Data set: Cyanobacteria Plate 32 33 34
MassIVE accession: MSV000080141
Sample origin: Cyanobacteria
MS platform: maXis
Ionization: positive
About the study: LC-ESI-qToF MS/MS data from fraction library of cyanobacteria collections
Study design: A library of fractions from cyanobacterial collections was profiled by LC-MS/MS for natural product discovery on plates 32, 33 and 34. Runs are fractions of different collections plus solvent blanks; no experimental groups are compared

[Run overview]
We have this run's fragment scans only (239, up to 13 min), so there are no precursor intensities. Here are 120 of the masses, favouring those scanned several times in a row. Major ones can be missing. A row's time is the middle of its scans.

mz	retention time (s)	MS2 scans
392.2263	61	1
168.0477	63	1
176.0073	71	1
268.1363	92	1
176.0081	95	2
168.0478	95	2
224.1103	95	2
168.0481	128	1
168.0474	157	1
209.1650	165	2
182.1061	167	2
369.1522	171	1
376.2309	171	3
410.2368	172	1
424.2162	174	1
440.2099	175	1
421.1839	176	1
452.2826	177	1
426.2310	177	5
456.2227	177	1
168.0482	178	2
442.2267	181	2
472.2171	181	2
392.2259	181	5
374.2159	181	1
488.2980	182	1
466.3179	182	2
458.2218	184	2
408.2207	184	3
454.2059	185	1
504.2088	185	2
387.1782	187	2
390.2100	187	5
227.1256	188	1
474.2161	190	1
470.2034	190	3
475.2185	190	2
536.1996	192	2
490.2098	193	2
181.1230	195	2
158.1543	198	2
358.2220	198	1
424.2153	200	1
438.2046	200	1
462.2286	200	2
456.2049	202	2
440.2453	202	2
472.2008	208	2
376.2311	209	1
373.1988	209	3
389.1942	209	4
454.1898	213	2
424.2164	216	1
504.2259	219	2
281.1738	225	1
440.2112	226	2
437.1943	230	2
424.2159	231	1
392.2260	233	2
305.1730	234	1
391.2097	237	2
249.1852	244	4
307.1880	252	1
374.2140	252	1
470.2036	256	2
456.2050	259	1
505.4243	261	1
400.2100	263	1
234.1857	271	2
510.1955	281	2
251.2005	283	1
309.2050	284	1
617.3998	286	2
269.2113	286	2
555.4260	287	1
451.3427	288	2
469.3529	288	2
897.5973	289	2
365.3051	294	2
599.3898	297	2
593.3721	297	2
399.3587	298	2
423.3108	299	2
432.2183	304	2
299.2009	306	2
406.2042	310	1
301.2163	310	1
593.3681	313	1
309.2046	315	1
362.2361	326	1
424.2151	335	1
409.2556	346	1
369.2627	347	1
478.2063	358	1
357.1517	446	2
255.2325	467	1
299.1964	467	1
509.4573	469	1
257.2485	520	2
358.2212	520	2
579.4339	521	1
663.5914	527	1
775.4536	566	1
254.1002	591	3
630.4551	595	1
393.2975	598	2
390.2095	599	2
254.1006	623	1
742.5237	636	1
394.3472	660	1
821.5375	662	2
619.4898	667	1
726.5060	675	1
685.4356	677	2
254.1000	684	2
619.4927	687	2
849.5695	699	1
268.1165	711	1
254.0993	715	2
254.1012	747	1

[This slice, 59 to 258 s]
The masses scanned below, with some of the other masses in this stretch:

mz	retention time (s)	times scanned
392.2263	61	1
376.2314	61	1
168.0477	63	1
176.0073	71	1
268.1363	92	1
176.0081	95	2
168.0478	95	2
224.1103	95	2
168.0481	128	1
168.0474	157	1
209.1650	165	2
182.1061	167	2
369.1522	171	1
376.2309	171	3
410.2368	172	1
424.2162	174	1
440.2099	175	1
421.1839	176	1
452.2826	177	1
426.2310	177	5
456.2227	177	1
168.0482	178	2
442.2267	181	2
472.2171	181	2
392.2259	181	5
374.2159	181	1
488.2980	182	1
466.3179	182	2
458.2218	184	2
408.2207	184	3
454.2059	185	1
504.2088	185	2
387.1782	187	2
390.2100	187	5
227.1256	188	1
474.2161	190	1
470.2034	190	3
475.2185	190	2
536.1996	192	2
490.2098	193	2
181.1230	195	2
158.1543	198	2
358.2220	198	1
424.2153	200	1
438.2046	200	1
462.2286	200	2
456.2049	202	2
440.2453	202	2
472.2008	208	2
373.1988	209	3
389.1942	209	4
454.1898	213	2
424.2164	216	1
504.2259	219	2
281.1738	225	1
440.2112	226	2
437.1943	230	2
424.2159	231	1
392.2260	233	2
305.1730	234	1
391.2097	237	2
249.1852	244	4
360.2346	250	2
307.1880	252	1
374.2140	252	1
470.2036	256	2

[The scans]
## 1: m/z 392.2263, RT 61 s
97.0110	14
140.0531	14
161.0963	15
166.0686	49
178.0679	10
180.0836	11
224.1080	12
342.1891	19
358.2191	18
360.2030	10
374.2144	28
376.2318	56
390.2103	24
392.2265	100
Ion formula probably C22H34NO3S+.

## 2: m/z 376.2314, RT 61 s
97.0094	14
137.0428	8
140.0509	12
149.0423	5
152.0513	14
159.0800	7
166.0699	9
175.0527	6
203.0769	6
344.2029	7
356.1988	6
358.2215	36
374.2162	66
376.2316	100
Ion formula probably C22H34NO2S+. Possibly formed in the source.

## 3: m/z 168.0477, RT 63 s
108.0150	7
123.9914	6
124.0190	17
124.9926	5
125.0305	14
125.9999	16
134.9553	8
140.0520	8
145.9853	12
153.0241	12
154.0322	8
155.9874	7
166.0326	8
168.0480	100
Ion formula probably C8H10NOS+.

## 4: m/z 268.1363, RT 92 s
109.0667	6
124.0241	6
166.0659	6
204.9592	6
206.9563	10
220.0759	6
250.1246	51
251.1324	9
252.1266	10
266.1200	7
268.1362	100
Likely formula C14H21NO2S ([M+H]+, ion C14H22NO2S+). (p = 0.82). Likely class: Azoles. A better scan would help confirm this.
Annotated peaks: 250.1246 C14H20NOS+ (H2O lost); 251.1324 C14H21NOS+•; 268.1362 C14H22NO2S+ (precursor)

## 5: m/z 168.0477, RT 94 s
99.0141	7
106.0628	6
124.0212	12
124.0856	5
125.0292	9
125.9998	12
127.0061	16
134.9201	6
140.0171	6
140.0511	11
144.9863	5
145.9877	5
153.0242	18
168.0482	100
Ion formula probably C8H10NOS+. The call may need more than this one scan. (p = 0.81).
Annotated peaks: 124.0212 C6H6NS+ (C2H4O lost); 125.0292 C6H7NS+•; 125.9998 C5H4NOS+ (C3H6 lost); 140.0171 C6H6NOS+ (C2H4 lost); 153.0242 C7H7NOS+•; 168.0482 C8H10NOS+ (precursor)
Candidates for C8H9NOS [M+H]+, with the chance of each: 2-(2-methylcyclopropyl)-1,3-thiazole-5-carbaldehyde, CC1CC1c1ncc(C=O)s1 0.13; 2-(2-methylcyclopropyl)-1,3-thiazole-4-carbaldehyde, CC1CC1c1nc(C=O)cs1 0.03; 2-(cyclopropylmethyl)-1,3-thiazole-5-carbaldehyde, O=Cc1cnc(CC2CC2)s1 0.03; other 0.81

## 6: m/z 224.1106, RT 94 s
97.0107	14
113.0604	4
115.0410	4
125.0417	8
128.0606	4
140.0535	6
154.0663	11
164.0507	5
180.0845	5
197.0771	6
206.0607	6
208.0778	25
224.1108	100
[M+H]+ of C12H17NOS, probably Tiletamine, CCNC1(c2cccs2)CCCCC1=O. (p = 0.84).
Annotated peaks: 97.0107 C5H5S+; 115.0410 C8H5N+•; 125.0417 C7H9S+ (C5H9NO lost); 140.0535 C7H10NS+ (C5H8O lost); 180.0845 C10H14NS+ (C2H4O lost); 208.0778 C11H14NOS+ (CH4 lost); 224.1108 C12H18NOS+ (precursor)
Candidates for C12H17NOS [M+H]+, with the chance of each: Tiletamine, CCNC1(c2cccs2)CCCCC1=O 0.84; other 0.16

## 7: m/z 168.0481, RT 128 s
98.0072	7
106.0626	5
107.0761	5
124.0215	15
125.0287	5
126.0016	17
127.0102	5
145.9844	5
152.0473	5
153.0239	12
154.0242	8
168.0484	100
Ion formula probably C8H10NOS+. The call may need more than this one scan. (p = 0.83).
Annotated peaks: 124.0215 C6H6NS+ (C2H4O lost); 125.0287 C6H7NS+•; 126.0016 C5H4NOS+ (C3H6 lost); 153.0239 C7H7NOS+•; 168.0484 C8H10NOS+ (precursor)
Candidates for C8H9NOS [M+H]+, with the chance of each: 2-(2-methylcyclopropyl)-1,3-thiazole-5-carbaldehyde, CC1CC1c1ncc(C=O)s1 0.13; 2-(2-methylcyclopropyl)-1,3-thiazole-4-carbaldehyde, CC1CC1c1nc(C=O)cs1 0.03; 2-(cyclopropylmethyl)-1,3-thiazole-5-carbaldehyde, O=Cc1cnc(CC2CC2)s1 0.03; other 0.81

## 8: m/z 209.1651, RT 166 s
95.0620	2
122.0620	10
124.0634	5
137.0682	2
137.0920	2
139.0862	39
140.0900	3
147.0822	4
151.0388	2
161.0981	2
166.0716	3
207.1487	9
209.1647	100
Ion formula probably C12H21N2O+. A better scan would help confirm this. (p = 0.78).
Annotated peaks: 124.0634 C6H8N2O+•; 139.0862 C7H11N2O+ (C5H10 lost); 209.1647 C12H21N2O+ (precursor)

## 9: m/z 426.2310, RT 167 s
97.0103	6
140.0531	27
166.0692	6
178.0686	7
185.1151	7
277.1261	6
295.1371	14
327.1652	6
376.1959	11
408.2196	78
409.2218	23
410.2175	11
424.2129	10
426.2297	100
Ion formula probably C22H36NO5S+. A better scan would help confirm this. (p = 0.70).
Annotated peaks: 97.0103 C5H5S+; 140.0531 C7H10NS+; 178.0686 C10H12NS+; 277.1261 C16H21O2S+; 295.1371 C16H23O3S+; 376.1959 C21H30NO3S+; 408.2196 C22H34NO4S+ (H2O lost); 426.2297 C22H36NO5S+ (precursor)

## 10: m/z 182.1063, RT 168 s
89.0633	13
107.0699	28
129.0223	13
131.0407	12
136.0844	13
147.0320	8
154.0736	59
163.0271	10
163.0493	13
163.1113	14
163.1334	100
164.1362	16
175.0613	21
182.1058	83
Mass differences fit C2H4 to 154.0736. No formula scored well. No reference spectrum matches.

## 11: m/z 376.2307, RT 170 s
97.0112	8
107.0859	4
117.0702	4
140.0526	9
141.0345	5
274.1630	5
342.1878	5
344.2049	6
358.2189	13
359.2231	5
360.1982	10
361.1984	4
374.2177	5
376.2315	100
Mass differences fit H2O to 358.2189, CH4O to 344.2049. Tentative formulas, best first: C22H34NO2S+ 0.88. The first would be C22H33NO2S as [M+H]+. Under C22H34NO2S+: fragment formulas: 360.1982 C21H30NO2S+, 358.2189 C22H32NOS+, 344.2049 C21H30NOS+, 342.1878 C21H28NOS+, 274.1630 C17H24NS+, 140.0526 C7H10NS+, 117.0702 C9H9+, 107.0859 C8H11+, 97.0112 C5H5S+. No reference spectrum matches.

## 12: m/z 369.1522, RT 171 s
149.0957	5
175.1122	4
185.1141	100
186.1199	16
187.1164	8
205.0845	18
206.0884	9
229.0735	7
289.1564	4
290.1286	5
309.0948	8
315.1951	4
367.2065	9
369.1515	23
Ion formula probably C16H26NaO8+. (p = 0.81).
Annotated peaks: 149.0957 C10H13O+; 175.1122 C12H15O+; 185.1141 C8H18NaO3+; 205.0845 C10H14NaO3+; 309.0948 C13H18NaO7+ (C3H8O lost); 369.1515 C16H26NaO8+ (precursor)
Candidates for C16H26O8 [M+Na]+, with the chance of each: bis(acetyloxymethyl) decanedioate, CC(=O)OCOC(=O)CCCCCCCCC(=O)OCOC(C)=O 0.10; other 0.90

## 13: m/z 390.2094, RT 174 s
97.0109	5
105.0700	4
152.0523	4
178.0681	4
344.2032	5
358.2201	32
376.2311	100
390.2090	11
Ion formula probably C22H32NO3S+. A better scan would help confirm this. Some main peaks are unassigned, so the spectrum may be mixed.

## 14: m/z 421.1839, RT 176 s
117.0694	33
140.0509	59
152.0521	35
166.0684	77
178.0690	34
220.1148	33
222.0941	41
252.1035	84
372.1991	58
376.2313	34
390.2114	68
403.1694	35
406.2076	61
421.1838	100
Low-mass fragments fit 117.0694 C9H9+. No formula scored well. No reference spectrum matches.

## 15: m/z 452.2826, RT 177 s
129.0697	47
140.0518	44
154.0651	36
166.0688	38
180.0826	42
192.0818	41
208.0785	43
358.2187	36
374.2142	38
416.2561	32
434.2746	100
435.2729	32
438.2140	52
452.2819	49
Low-mass fragments fit 129.0697 C10H9+. No formula scored well. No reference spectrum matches.

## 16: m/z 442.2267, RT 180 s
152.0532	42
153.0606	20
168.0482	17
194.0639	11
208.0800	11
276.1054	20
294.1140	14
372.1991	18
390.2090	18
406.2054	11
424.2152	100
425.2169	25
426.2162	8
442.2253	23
Mass differences fit H2O to 424.2152, 2 H2O to 406.2054. Tentative formulas, best first: C22H36NO6S+ 0.60. Under C22H36NO6S+: fragment formulas: 424.2152 C22H34NO5S+, 406.2054 C22H32NO4S+, 294.1140 C15H20NO3S+, 208.0800 C11H14NOS+, 194.0639 C10H12NOS+, 168.0482 C8H10NOS+. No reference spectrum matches.

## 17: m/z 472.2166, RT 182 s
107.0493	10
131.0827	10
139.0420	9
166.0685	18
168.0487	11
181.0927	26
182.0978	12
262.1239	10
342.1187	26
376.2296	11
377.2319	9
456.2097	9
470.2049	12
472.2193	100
No formula scored well. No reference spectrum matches.

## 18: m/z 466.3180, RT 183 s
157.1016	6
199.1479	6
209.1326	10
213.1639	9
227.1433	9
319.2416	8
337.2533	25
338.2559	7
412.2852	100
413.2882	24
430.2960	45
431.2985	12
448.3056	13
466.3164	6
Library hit: glycocholic acid; C26H43NO6; [M+H]+; CC(CCC(=O)NCC(=O)O)C1CCC2C3C(O)CC4CC(O)CCC4(C)C3CC(O)C12C. Compound class: Lipids and lipid-like molecules > Steroids and steroid derivatives.
Annotated peaks: 157.1016 C12H13+; 199.1479 C15H19+; 209.1326 C16H17+; 213.1639 C16H21+; 227.1433 C16H19O+; 319.2416 C24H31+; 337.2533 C24H33O+; 412.2852 C26H38NO3+ (3 H2O lost); 430.2960 C26H40NO4+ (2 H2O lost); 448.3056 C26H42NO5+ (H2O lost); 466.3164 C26H44NO6+ (precursor)

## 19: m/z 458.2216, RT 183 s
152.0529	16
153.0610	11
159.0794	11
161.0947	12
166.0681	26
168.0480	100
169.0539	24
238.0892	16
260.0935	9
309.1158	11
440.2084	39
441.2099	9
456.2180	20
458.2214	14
Mass differences fit H2O to 440.2084. Tentative formulas, best first: C22H36NO7S+ 0.46. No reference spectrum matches.

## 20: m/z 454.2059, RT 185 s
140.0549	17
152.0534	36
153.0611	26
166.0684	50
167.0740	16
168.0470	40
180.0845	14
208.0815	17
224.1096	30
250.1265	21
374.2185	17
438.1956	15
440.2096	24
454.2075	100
No formula scored well. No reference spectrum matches.

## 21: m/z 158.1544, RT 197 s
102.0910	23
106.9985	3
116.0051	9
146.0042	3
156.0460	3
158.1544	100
Likely formula C9H19NO ([M+H]+, ion C9H20NO+). (p = 0.92).
Annotated peaks: 102.0910 C5H12NO+ (C4H8 lost); 158.1544 C9H20NO+ (precursor)

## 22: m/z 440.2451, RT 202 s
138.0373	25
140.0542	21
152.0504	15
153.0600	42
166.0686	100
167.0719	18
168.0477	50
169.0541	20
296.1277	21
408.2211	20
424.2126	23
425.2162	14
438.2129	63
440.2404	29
Ion formula probably C23H38NO5S+. Another ion of the same compound would help confirm this. (p = 0.70).
Annotated peaks: 138.0373 C7H8NS+; 140.0542 C3H10NO5+; 153.0600 C8H11NS+•; 168.0477 C8H10NOS+; 408.2211 C22H34NO4S+ (CH4O lost); 424.2126 C22H34NO5S+ (CH4 lost)

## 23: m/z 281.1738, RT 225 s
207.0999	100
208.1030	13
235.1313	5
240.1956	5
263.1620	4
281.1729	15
No formula scored well. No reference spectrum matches.

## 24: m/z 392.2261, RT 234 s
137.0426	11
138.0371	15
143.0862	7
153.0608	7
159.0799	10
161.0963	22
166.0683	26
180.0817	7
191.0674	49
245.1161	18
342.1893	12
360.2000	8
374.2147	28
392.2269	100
Ion formula probably C22H34NO3S+. (p = 0.70).
Annotated peaks: 137.0426 C8H9S+; 138.0371 C7H8NS+; 143.0862 C11H11+; 153.0608 C8H11NS+•; 159.0799 C11H11O+; 161.0963 C11H13O+; 245.1161 C15H17O3+; 342.1893 C21H28NOS+; 360.2000 C21H30NO2S+ (CH4O lost); 374.2147 C22H32NO2S+ (H2O lost); 392.2269 C22H34NO3S+ (precursor)

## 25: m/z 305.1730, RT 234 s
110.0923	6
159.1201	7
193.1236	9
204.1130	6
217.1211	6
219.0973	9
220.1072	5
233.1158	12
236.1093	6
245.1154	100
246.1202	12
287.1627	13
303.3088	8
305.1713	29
Ion formula probably C18H25O4+. The call may need more than this one scan. (p = 0.57).
Annotated peaks: 217.1211 C14H17O2+ (C4H8O2 lost); 233.1158 C14H17O3+ (C4H8O lost); 245.1154 C15H17O3+ (C3H8O lost); 287.1627 C18H23O3+ (H2O lost); 305.1713 C18H25O4+ (precursor)

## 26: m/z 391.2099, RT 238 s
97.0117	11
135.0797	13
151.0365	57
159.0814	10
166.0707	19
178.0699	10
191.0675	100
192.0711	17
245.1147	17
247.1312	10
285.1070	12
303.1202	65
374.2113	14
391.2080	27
No formula scored well. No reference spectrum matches.

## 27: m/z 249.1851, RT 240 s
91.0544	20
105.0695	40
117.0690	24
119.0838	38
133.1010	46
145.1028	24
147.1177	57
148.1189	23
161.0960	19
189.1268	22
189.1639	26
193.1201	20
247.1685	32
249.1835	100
Ion formula C16H25O2+; adduct and structure open.

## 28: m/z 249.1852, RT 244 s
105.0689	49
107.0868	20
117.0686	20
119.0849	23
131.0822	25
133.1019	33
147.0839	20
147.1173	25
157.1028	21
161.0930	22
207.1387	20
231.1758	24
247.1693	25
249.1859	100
Mass differences fit C3H6 to 207.1387. Tentative formulas, best first: C16H25O2+ 0.88. Under C16H25O2+: assigned product ions: 207.1387 C13H19O2+, 147.1173 C11H15+, 133.1019 C10H13+, 119.0849 C9H11+, 105.0689 C8H9+. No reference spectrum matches.

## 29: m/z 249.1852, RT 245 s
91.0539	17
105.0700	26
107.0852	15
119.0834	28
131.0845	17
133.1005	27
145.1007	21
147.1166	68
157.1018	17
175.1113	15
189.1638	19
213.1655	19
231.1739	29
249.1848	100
Ion formula C16H25O2+; adduct and structure open. (p = 1.00).
Annotated peaks: 91.0539 C7H7+; 105.0700 C8H9+; 107.0852 C8H11+; 131.0845 C10H11+; 133.1005 C10H13+; 145.1007 C11H13+; 147.1166 C11H15+; 175.1113 C12H15O+ (C4H10O lost); 189.1638 C14H21+ (C2H4O2 lost); 231.1739 C16H23O+ (H2O lost); 249.1848 C16H25O2+ (precursor)

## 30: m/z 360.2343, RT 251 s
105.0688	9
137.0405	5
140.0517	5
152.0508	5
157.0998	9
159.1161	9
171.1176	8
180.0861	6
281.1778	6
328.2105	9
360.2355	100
Ion formula probably C22H34NOS+. (p = 0.82).
Annotated peaks: 105.0688 C8H9+; 140.0517 C7H10NS+; 159.1161 C12H15+; 171.1176 C13H15+; 328.2105 C21H30NS+ (CH4O lost); 360.2355 C22H34NOS+ (precursor)

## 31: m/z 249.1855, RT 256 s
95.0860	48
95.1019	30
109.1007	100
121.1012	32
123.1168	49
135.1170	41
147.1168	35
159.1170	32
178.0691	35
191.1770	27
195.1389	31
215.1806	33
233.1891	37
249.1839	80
Likely formula C16H24O2 ([M+H]+, ion C16H25O2+).

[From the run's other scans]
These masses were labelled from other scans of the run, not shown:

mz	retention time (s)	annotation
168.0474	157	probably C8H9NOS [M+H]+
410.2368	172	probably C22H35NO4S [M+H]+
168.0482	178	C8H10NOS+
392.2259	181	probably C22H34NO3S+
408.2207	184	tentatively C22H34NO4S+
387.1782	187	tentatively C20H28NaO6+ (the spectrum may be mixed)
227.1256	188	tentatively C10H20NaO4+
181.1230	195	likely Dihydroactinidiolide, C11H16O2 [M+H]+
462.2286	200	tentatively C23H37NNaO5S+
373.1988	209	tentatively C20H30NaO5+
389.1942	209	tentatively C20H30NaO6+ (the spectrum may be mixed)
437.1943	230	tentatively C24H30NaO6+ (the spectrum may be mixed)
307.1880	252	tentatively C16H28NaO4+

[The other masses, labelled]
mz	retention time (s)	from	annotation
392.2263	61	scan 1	tentatively C22H34NO3S+
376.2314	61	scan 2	tentatively C22H34NO2S+
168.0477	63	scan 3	tentatively C8H10NOS+
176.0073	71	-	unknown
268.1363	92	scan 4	probably C14H21NO2S [M+H]+
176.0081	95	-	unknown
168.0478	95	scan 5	tentatively C8H10NOS+
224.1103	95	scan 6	likely Tiletamine, C12H17NOS [M+H]+
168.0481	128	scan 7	tentatively C8H10NOS+
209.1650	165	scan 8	tentatively C12H21N2O+
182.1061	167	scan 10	unknown
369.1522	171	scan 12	tentatively C16H26NaO8+
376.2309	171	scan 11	unknown
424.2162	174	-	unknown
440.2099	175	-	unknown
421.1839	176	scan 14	unknown
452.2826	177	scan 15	unknown
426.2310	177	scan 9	tentatively C22H36NO5S+
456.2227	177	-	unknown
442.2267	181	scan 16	unknown
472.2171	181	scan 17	unknown
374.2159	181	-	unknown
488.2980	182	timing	probably [M+Na]+ of the molecule that gives 466.3179 (putatively glycocholic acid)
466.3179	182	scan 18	putatively glycocholic acid, C26H43NO6 [M+H]+
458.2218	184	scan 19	unknown
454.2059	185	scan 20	unknown
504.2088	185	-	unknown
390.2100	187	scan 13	tentatively C22H32NO3S+ (the spectrum may be mixed)
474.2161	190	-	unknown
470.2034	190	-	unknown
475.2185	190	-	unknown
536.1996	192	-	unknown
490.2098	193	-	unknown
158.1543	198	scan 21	probably C9H19NO [M+H]+
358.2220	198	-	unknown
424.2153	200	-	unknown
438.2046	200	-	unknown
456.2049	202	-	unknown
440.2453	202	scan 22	tentatively C23H38NO5S+
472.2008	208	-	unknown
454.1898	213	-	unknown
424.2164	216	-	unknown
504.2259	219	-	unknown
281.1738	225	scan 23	unknown
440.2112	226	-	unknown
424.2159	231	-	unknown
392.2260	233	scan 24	tentatively C22H34NO3S+
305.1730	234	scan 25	tentatively C18H25O4+
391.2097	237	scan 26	unknown
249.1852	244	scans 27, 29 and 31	probably C16H24O2 [M+H]+
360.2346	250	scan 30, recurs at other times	tentatively C22H34NOS+ (perhaps background, or a peak's tail)
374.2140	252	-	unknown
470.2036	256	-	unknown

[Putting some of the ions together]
- At 182 s, 2 masses probably come from one molecule, putatively glycocholic acid (C26H43NO6): 466.3179 [M+H]+ and 488.2980 [M+Na]+.